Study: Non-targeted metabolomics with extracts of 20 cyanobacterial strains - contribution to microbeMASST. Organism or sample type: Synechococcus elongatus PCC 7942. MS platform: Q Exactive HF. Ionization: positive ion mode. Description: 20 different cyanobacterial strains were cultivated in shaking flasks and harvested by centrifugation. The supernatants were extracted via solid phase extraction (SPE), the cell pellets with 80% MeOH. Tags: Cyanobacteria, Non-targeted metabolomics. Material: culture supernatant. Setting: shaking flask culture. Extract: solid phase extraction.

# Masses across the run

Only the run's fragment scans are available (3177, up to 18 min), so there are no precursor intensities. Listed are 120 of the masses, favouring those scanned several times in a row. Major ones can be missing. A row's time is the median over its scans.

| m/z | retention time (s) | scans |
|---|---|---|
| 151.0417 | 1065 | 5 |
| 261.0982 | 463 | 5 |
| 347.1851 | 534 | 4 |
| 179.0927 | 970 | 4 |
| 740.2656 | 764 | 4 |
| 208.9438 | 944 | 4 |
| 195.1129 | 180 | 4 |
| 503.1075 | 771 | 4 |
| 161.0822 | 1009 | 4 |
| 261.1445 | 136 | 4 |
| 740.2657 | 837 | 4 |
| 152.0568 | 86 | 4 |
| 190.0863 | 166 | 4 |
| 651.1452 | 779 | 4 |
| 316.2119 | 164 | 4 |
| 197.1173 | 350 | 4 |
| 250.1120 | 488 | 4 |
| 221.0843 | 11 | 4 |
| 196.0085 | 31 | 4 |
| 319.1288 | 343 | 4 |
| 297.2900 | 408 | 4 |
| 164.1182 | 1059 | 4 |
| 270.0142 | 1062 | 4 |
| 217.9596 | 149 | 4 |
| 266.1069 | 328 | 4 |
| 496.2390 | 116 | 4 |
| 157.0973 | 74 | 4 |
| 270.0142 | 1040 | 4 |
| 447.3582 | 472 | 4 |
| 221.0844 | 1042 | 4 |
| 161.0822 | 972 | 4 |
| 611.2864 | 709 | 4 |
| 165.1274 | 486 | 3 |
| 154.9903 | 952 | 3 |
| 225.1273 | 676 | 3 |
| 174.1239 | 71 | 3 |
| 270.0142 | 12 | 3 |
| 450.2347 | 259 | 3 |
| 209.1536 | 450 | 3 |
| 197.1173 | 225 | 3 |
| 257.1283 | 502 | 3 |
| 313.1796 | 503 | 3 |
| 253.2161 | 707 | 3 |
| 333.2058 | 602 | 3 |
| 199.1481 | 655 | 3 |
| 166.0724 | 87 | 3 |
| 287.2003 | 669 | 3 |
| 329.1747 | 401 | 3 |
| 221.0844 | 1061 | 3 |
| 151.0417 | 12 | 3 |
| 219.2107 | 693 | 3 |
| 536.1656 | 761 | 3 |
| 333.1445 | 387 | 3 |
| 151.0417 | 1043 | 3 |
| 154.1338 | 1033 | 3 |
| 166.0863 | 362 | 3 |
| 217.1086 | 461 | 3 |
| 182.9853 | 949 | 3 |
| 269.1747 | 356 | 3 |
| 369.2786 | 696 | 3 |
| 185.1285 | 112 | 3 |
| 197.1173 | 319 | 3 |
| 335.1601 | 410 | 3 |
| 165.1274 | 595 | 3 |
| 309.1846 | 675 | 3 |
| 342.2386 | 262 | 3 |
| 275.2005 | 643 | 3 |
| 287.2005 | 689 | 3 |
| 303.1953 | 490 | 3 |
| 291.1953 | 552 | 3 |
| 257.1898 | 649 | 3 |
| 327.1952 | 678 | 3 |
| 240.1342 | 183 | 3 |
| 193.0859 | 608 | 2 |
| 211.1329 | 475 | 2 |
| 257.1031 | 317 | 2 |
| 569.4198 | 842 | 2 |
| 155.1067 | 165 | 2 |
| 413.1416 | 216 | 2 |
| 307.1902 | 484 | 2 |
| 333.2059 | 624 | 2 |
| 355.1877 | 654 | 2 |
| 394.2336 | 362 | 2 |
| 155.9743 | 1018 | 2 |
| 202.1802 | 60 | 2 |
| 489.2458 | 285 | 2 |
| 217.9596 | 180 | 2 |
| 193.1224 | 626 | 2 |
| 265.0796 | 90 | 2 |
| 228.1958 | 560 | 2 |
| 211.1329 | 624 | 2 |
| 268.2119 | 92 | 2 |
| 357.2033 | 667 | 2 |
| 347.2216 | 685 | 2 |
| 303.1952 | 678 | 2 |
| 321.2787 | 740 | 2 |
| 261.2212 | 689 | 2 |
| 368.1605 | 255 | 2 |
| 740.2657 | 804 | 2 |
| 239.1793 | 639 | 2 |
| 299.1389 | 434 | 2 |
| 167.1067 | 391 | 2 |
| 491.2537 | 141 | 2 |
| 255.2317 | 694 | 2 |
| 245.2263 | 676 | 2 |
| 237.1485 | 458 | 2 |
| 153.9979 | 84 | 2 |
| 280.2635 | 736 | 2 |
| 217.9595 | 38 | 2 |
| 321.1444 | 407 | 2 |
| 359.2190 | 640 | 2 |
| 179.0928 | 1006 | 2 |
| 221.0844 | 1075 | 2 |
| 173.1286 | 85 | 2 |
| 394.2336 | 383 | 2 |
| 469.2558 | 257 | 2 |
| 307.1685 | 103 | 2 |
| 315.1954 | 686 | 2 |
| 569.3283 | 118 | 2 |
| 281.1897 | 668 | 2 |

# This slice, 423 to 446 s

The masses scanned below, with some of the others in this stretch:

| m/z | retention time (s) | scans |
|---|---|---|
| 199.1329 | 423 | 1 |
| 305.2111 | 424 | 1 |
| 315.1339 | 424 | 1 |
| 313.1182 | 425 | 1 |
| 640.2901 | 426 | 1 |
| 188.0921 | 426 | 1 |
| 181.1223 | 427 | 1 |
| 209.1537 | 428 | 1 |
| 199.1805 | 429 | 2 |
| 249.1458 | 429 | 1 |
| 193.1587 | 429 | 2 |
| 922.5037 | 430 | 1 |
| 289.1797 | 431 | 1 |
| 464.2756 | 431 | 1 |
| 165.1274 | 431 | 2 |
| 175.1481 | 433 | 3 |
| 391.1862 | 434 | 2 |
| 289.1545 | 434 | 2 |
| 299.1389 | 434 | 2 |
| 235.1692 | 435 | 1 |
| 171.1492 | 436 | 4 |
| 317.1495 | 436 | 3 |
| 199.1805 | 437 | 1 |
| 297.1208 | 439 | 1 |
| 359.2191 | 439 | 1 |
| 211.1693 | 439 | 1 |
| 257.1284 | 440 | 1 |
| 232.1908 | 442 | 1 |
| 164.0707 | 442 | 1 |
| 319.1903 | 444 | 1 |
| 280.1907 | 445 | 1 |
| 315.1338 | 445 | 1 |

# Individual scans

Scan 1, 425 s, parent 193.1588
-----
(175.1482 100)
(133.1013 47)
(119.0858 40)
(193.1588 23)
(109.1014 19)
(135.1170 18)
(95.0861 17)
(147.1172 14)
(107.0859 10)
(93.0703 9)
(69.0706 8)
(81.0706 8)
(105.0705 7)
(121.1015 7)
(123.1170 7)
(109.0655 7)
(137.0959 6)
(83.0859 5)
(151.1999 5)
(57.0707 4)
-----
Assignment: Composition C13H21O+; not identified further.
Annotated peaks: 193.1588 = precursor; 175.1482 = C13H19+ loss of H2O; 147.1172 = C11H15+ loss of C2H6O; 137.0959 = C9H13O+ loss of C4H8; 135.1170 = C10H15+ loss of C3H6O; 133.1013 = C10H13+ loss of C3H8O; 123.1170 = C9H15+ loss of C4H6O; 121.1015 = C9H13+ loss of C4H8O; 119.0858 = C9H11+ loss of C4H10O; 109.1014 = C8H13+ loss of C5H8O; 109.0655 = C7H9O+ loss of C6H12; 107.0859 = C8H11+ loss of C5H10O; 105.0705 = C8H9+ loss of C5H12O; 95.0861 = C7H11+ loss of C6H10O; 93.0703 = C7H9+; 83.0859 = C6H11+; 81.0706 = C6H9+; 69.0706 = C5H9+; 57.0707 = C4H9+

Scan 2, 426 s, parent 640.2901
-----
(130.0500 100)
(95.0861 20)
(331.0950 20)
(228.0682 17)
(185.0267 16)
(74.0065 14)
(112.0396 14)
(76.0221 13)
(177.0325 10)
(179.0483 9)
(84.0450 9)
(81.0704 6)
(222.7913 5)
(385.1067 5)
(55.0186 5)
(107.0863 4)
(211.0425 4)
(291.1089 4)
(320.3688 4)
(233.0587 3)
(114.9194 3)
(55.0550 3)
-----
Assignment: Formula candidates: C30H46N3O10S+, score 0.17. Fragments with one fitting formula: 130.0500 C5H8NO3+, 112.0396 C5H6NO2+, 95.0861 C7H11+, 84.0450 C4H6NO+, 81.0704 C6H9+.

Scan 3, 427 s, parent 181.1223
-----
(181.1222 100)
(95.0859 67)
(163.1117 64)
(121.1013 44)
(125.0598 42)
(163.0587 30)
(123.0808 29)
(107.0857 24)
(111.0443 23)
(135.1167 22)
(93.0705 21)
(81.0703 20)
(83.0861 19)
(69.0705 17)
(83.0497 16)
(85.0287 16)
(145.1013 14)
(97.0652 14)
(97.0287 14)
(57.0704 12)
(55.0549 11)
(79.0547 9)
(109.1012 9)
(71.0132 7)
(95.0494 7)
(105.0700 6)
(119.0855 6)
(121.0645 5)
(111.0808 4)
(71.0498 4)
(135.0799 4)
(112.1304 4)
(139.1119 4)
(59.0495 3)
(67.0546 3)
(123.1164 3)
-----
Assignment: Likely formula C11H16O2 ([M+H]+, ion C11H17O2+).
Annotated peaks: 181.1222 = precursor; 163.1117 = C11H15O+ loss of H2O; 145.1013 = C11H13+ loss of 2 H2O; 139.1119 = C9H15O+ loss of C2H2O; 135.1167 = C10H15+ loss of CH2O2; 135.0799 = C9H11O+ loss of C2H6O; 125.0598 = C7H9O2+ loss of C4H8; 123.1164 = C9H15+ loss of C2H2O2; 123.0808 = C8H11O+ loss of C3H6O; 121.1013 = C9H13+ loss of C2H4O2; 121.0645 = C8H9O+ loss of C3H8O; 119.0855 = C9H11+ loss of C2H6O2; 111.0808 = C7H11O+ loss of C4H6O; 111.0443 = C6H7O2+ loss of C5H10; 109.1012 = C8H13+ loss of C3H4O2; 107.0857 = C8H11+ loss of C3H6O2; 105.0700 = C8H9+ loss of C3H8O2; 97.0652 = C6H9O+ loss of C5H8O; 97.0287 = C5H5O2+ loss of C6H12; 95.0859 = C7H11+ loss of C4H6O2; 95.0494 = C6H7O+ loss of C5H10O; 93.0705 = C7H9+ loss of C4H8O2; 85.0287 = C4H5O2+ loss of C7H12; 83.0861 = C6H11+ loss of C5H6O2; 83.0497 = C5H7O+ loss of C6H10O; 81.0703 = C6H9+; 79.0547 = C6H7+; 71.0498 = C4H7O+; 71.0132 = C3H3O2+; 69.0705 = C5H9+; 67.0546 = C5H7+; 59.0495 = C3H7O+; 57.0704 = C4H9+; 55.0549 = C4H7+

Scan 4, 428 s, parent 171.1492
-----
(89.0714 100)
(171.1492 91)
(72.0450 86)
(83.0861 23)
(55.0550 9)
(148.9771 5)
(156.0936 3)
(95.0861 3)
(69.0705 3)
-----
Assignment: Likely formula C9H18N2O ([M+H]+, ion C9H19N2O+).
Annotated peaks: 171.1492 = precursor; 89.0714 = C3H9N2O+ loss of C6H10; 83.0861 = C6H11+ loss of C3H8N2O; 72.0450 = C3H6NO+ loss of C6H13N; 55.0550 = C4H7+
Chance of each structure for C9H18N2O [M+H]+: 3-Cyclohexyl-1,1-dimethylurea, CN(C)C(=O)NC1CCCCC1: 0.28; none of these: 0.72

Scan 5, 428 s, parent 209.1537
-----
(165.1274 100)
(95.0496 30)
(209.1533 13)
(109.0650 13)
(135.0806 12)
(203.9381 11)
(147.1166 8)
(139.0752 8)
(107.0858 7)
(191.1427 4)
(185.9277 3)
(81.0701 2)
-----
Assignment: Composition C13H21O2+; not identified further.
Annotated peaks: 209.1533 = precursor; 165.1274 = C11H17O+ loss of C2H4O; 147.1166 = C11H15+ loss of C2H6O2; 139.0752 = C8H11O2+ loss of C5H10; 135.0806 = C9H11O+ loss of C4H10O; 109.0650 = C7H9O+; 107.0858 = C8H11+; 95.0496 = C6H7O+

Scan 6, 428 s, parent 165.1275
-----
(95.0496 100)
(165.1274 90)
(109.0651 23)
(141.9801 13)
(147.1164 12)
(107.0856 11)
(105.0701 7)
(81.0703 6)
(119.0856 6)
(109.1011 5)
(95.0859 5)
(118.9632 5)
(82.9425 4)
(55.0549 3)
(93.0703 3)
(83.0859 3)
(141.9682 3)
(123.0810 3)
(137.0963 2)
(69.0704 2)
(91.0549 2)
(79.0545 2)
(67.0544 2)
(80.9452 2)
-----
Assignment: Composition C11H17O+; not identified further.
Annotated peaks: 165.1274 = precursor; 147.1164 = C11H15+ loss of H2O; 119.0856 = C9H11+ loss of C2H6O; 109.1011 = C8H13+ loss of C3H4O; 109.0651 = C7H9O+ loss of C4H8; 107.0856 = C8H11+ loss of C3H6O; 105.0701 = C8H9+ loss of C3H8O; 95.0859 = C7H11+ loss of C4H6O; 95.0496 = C6H7O+ loss of C5H10; 81.0703 = C6H9+ loss of C5H8O

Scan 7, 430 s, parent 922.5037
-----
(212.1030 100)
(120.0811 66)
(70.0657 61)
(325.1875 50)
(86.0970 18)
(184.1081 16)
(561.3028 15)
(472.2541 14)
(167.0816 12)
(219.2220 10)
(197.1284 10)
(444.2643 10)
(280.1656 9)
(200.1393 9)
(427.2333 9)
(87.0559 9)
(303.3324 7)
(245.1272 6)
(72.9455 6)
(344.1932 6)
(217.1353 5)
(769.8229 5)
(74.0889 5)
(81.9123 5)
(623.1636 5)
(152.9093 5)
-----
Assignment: Fragments with one fitting formula: 167.0816 C8H11N2O2+, 120.0811 C8H10N+, 87.0559 C3H7N2O+, 86.0970 C5H12N+, 70.0657 C4H8N+.

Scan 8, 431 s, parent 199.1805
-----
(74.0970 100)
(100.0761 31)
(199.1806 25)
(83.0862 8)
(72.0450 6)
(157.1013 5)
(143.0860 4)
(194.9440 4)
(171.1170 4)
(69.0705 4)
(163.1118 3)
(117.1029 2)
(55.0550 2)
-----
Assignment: Likely formula C11H22N2O ([M+H]+, ion C11H23N2O+). Likely class: Organic carbonic acids and derivatives.
Annotated peaks: 199.1806 = precursor; 100.0761 = C5H10NO+ loss of C6H13N; 83.0862 = C6H11+; 74.0970 = C4H12N+; 72.0450 = C3H6NO+
Chance of each structure for C11H22N2O [M+H]+: 3-cyclohexyl-1,1-diethylurea, CCN(CC)C(=O)NC1CCCCC1: 0.20; none of these: 0.80

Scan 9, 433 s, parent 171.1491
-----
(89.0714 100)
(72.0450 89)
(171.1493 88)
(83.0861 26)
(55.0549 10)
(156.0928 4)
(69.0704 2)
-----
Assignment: Likely formula C9H18N2O ([M+H]+, ion C9H19N2O+).
Annotated peaks: 171.1493 = precursor; 89.0714 = C3H9N2O+ loss of C6H10; 83.0861 = C6H11+ loss of C3H8N2O; 72.0450 = C3H6NO+ loss of C6H13N; 55.0549 = C4H7+
Chance of each structure for C9H18N2O [M+H]+: 3-Cyclohexyl-1,1-dimethylurea, CN(C)C(=O)NC1CCCCC1: 0.28; none of these: 0.72

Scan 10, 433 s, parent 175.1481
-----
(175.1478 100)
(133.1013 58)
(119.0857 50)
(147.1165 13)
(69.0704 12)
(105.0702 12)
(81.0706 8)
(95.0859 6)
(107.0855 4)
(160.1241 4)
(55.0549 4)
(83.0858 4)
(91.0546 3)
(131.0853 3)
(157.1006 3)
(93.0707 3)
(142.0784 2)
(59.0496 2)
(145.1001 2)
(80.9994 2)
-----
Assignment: Composition C13H19+; not identified further.
Annotated peaks: 175.1478 = precursor; 147.1165 = C11H15+ loss of C2H4; 133.1013 = C10H13+ loss of C3H6; 131.0853 = C10H11+ loss of C3H8; 119.0857 = C9H11+ loss of C4H8; 107.0855 = C8H11+ loss of C5H8; 105.0702 = C8H9+ loss of C5H10; 95.0859 = C7H11+ loss of C6H8; 93.0707 = C7H9+ loss of C6H10; 91.0546 = C7H7+ loss of C6H12; 83.0858 = C6H11+ loss of C7H8; 81.0706 = C6H9+ loss of C7H10; 69.0704 = C5H9+; 55.0549 = C4H7+
Chance of each structure for C13H20O [M+H-H2O]+: 2,5,5-trimethyl-1,3,6,7-tetrahydronaphthalen-2-ol, CC1(O)CC=C2C(=CCCC2(C)C)C1: 0.12; CC1=CC2=CC(O)CC(C)(C)C2CC1 (in silico): 0.03; none of these: 0.85

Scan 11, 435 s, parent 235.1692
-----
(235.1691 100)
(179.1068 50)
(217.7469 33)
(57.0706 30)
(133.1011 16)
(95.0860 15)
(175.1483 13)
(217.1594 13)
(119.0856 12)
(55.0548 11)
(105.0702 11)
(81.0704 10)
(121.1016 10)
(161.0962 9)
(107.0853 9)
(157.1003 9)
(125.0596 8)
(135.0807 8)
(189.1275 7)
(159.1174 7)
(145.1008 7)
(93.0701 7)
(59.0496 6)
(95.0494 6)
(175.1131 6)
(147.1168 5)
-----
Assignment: Likely formula C15H22O2 ([M+H]+, ion C15H23O2+).
Annotated peaks: 235.1691 = precursor; 217.1594 = C15H21O+ loss of H2O; 189.1275 = C13H17O+ loss of C2H6O; 179.1068 = C11H15O2+ loss of C4H8; 175.1483 = C13H19+ loss of C2H4O2; 175.1131 = C12H15O+ loss of C3H8O; 161.0962 = C11H13O+ loss of C4H10O; 159.1174 = C12H15+ loss of C3H8O2; 147.1168 = C11H15+ loss of C4H8O2; 145.1008 = C11H13+ loss of C4H10O2; 135.0807 = C9H11O+; 133.1011 = C10H13+; 125.0596 = C7H9O2+; 121.1016 = C9H13+; 119.0856 = C9H11+; 107.0853 = C8H11+; 105.0702 = C8H9+; 95.0860 = C7H11+; 95.0494 = C6H7O+; 93.0701 = C7H9+; 81.0704 = C6H9+; 59.0496 = C3H7O+; 57.0706 = C4H9+; 55.0548 = C4H7+

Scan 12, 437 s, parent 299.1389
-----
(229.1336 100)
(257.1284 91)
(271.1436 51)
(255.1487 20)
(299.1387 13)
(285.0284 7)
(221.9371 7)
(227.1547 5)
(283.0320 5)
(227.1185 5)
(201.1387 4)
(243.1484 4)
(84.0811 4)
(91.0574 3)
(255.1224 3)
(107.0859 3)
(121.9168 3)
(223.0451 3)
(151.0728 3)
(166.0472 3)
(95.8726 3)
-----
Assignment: Composition C17H19N2O3+; not identified further.
Annotated peaks: 299.1387 = precursor; 257.1284 = C15H17N2O2+ loss of C2H2O; 229.1336 = C14H17N2O+ loss of C3H2O2; 227.1547 = C15H19N2+ loss of C2O3; 227.1185 = C14H15N2O+ loss of C3H4O2; 201.1387 = C13H17N2+ loss of C4H2O3

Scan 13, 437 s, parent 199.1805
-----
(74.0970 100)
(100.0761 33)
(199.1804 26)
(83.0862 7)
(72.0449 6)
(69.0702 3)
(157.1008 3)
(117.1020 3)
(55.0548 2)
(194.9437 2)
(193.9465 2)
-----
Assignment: Likely formula C11H22N2O ([M+H]+, ion C11H23N2O+). Likely class: Organic carbonic acids and derivatives.
Annotated peaks: 199.1804 = precursor; 100.0761 = C5H10NO+ loss of C6H13N; 83.0862 = C6H11+; 74.0970 = C4H12N+; 72.0449 = C3H6NO+
Chance of each structure for C11H22N2O [M+H]+: 3-cyclohexyl-1,1-diethylurea, CCN(CC)C(=O)NC1CCCCC1: 0.20; none of these: 0.80

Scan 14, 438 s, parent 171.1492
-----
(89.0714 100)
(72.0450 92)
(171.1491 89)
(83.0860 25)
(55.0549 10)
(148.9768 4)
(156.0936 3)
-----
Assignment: Likely formula C9H18N2O ([M+H]+, ion C9H19N2O+).
Annotated peaks: 171.1491 = precursor; 89.0714 = C3H9N2O+ loss of C6H10; 83.0860 = C6H11+ loss of C3H8N2O; 72.0450 = C3H6NO+ loss of C6H13N; 55.0549 = C4H7+
Chance of each structure for C9H18N2O [M+H]+: 3-Cyclohexyl-1,1-dimethylurea, CN(C)C(=O)NC1CCCCC1: 0.28; none of these: 0.72

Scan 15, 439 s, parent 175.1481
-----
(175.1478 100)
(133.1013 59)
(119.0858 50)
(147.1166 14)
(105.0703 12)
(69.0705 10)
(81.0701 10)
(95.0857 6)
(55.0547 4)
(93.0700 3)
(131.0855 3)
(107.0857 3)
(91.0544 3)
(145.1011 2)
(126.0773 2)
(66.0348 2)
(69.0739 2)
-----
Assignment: Composition C13H19+; not identified further.
Annotated peaks: 175.1478 = precursor; 147.1166 = C11H15+ loss of C2H4; 133.1013 = C10H13+ loss of C3H6; 131.0855 = C10H11+ loss of C3H8; 119.0858 = C9H11+ loss of C4H8; 107.0857 = C8H11+ loss of C5H8; 105.0703 = C8H9+ loss of C5H10; 95.0857 = C7H11+ loss of C6H8; 93.0700 = C7H9+ loss of C6H10; 91.0544 = C7H7+ loss of C6H12; 81.0701 = C6H9+ loss of C7H10; 69.0705 = C5H9+; 55.0547 = C4H7+
Chance of each structure for C13H20O [M+H-H2O]+: 2,5,5-trimethyl-1,3,6,7-tetrahydronaphthalen-2-ol, CC1(O)CC=C2C(=CCCC2(C)C)C1: 0.12; CC1=CC2=CC(O)CC(C)(C)C2CC1 (in silico): 0.03; none of these: 0.85

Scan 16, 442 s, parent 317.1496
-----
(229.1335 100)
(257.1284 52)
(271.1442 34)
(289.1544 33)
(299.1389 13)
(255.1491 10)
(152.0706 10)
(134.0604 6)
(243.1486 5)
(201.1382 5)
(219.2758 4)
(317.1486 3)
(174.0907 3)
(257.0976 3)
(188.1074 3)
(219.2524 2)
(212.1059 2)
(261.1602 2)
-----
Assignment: Likely formula C17H20N2O4 ([M+H]+, ion C17H21N2O4+). Likely class: Tetrapyrroles and derivatives.
Annotated peaks: 317.1486 = precursor; 299.1389 = C17H19N2O3+ loss of H2O; 289.1544 = C16H21N2O3+ loss of CO; 271.1442 = C16H19N2O2+ loss of CH2O2; 257.1284 = C15H17N2O2+ loss of C2H4O2; 255.1491 = C16H19N2O+ loss of CH2O3; 229.1335 = C14H17N2O+ loss of C3H4O3; 201.1382 = C13H17N2+; 152.0706 = C8H10NO2+; 134.0604 = C8H8NO+
Chance of each structure for C17H20N2O4 [M+H]+: CCC1=C(C)C(=O)NC1=Cc1[nH]c(C=O)c(CCC(=O)O)c1C (in silico): 0.11; CCC1=C(C)C(=Cc2[nH]c(C=O)c(CCC(=O)O)c2C)NC1=O (in silico): 0.05; none of these: 0.84

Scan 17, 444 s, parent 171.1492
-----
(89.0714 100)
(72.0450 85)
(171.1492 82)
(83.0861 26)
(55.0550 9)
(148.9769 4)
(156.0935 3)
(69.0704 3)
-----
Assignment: Likely formula C9H18N2O ([M+H]+, ion C9H19N2O+).
Annotated peaks: 171.1492 = precursor; 89.0714 = C3H9N2O+ loss of C6H10; 83.0861 = C6H11+ loss of C3H8N2O; 72.0450 = C3H6NO+ loss of C6H13N; 55.0550 = C4H7+
Chance of each structure for C9H18N2O [M+H]+: 3-Cyclohexyl-1,1-dimethylurea, CN(C)C(=O)NC1CCCCC1: 0.28; none of these: 0.72

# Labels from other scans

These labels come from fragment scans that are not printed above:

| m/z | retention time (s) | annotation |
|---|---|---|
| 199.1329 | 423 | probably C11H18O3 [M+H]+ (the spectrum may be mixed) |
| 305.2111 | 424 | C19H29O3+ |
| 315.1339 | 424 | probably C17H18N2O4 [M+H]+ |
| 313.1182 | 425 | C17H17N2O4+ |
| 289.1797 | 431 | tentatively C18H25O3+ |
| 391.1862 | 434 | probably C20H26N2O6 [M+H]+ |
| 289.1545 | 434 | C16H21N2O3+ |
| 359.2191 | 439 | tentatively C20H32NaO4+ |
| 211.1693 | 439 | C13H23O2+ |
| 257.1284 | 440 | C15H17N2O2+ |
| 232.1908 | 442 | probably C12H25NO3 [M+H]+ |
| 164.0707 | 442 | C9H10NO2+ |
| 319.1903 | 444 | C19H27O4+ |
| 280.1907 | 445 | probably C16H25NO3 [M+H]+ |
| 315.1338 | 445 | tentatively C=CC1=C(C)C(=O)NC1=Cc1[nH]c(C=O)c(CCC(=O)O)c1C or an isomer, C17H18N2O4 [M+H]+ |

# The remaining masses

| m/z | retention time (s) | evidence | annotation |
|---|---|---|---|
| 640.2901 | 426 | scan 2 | unassigned |
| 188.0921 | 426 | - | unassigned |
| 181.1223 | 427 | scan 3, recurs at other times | probably C11H16O2 [M+H]+ (perhaps background, or a peak's tail) |
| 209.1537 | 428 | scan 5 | C13H21O2+ |
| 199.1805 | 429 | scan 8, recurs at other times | probably C11H22N2O [M+H]+ (perhaps background, or a peak's tail) |
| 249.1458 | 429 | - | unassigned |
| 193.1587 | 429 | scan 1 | C13H21O+ |
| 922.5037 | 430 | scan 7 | unassigned |
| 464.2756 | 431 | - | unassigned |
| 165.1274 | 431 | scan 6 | C11H17O+ |
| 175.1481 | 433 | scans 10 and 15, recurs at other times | C13H19+ (perhaps background, or a peak's tail) |
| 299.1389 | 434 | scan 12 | C17H19N2O3+ |
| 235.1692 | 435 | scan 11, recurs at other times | probably C15H22O2 [M+H]+ (perhaps background, or a peak's tail) |
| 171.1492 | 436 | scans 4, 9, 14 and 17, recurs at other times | probably C9H18N2O [M+H]+ (perhaps background, or a peak's tail) |
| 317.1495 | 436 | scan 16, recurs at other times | probably C17H20N2O4 [M+H]+ (perhaps background, or a peak's tail) |
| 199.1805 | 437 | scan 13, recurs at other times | probably C11H22N2O [M+H]+ (perhaps background, or a peak's tail) |
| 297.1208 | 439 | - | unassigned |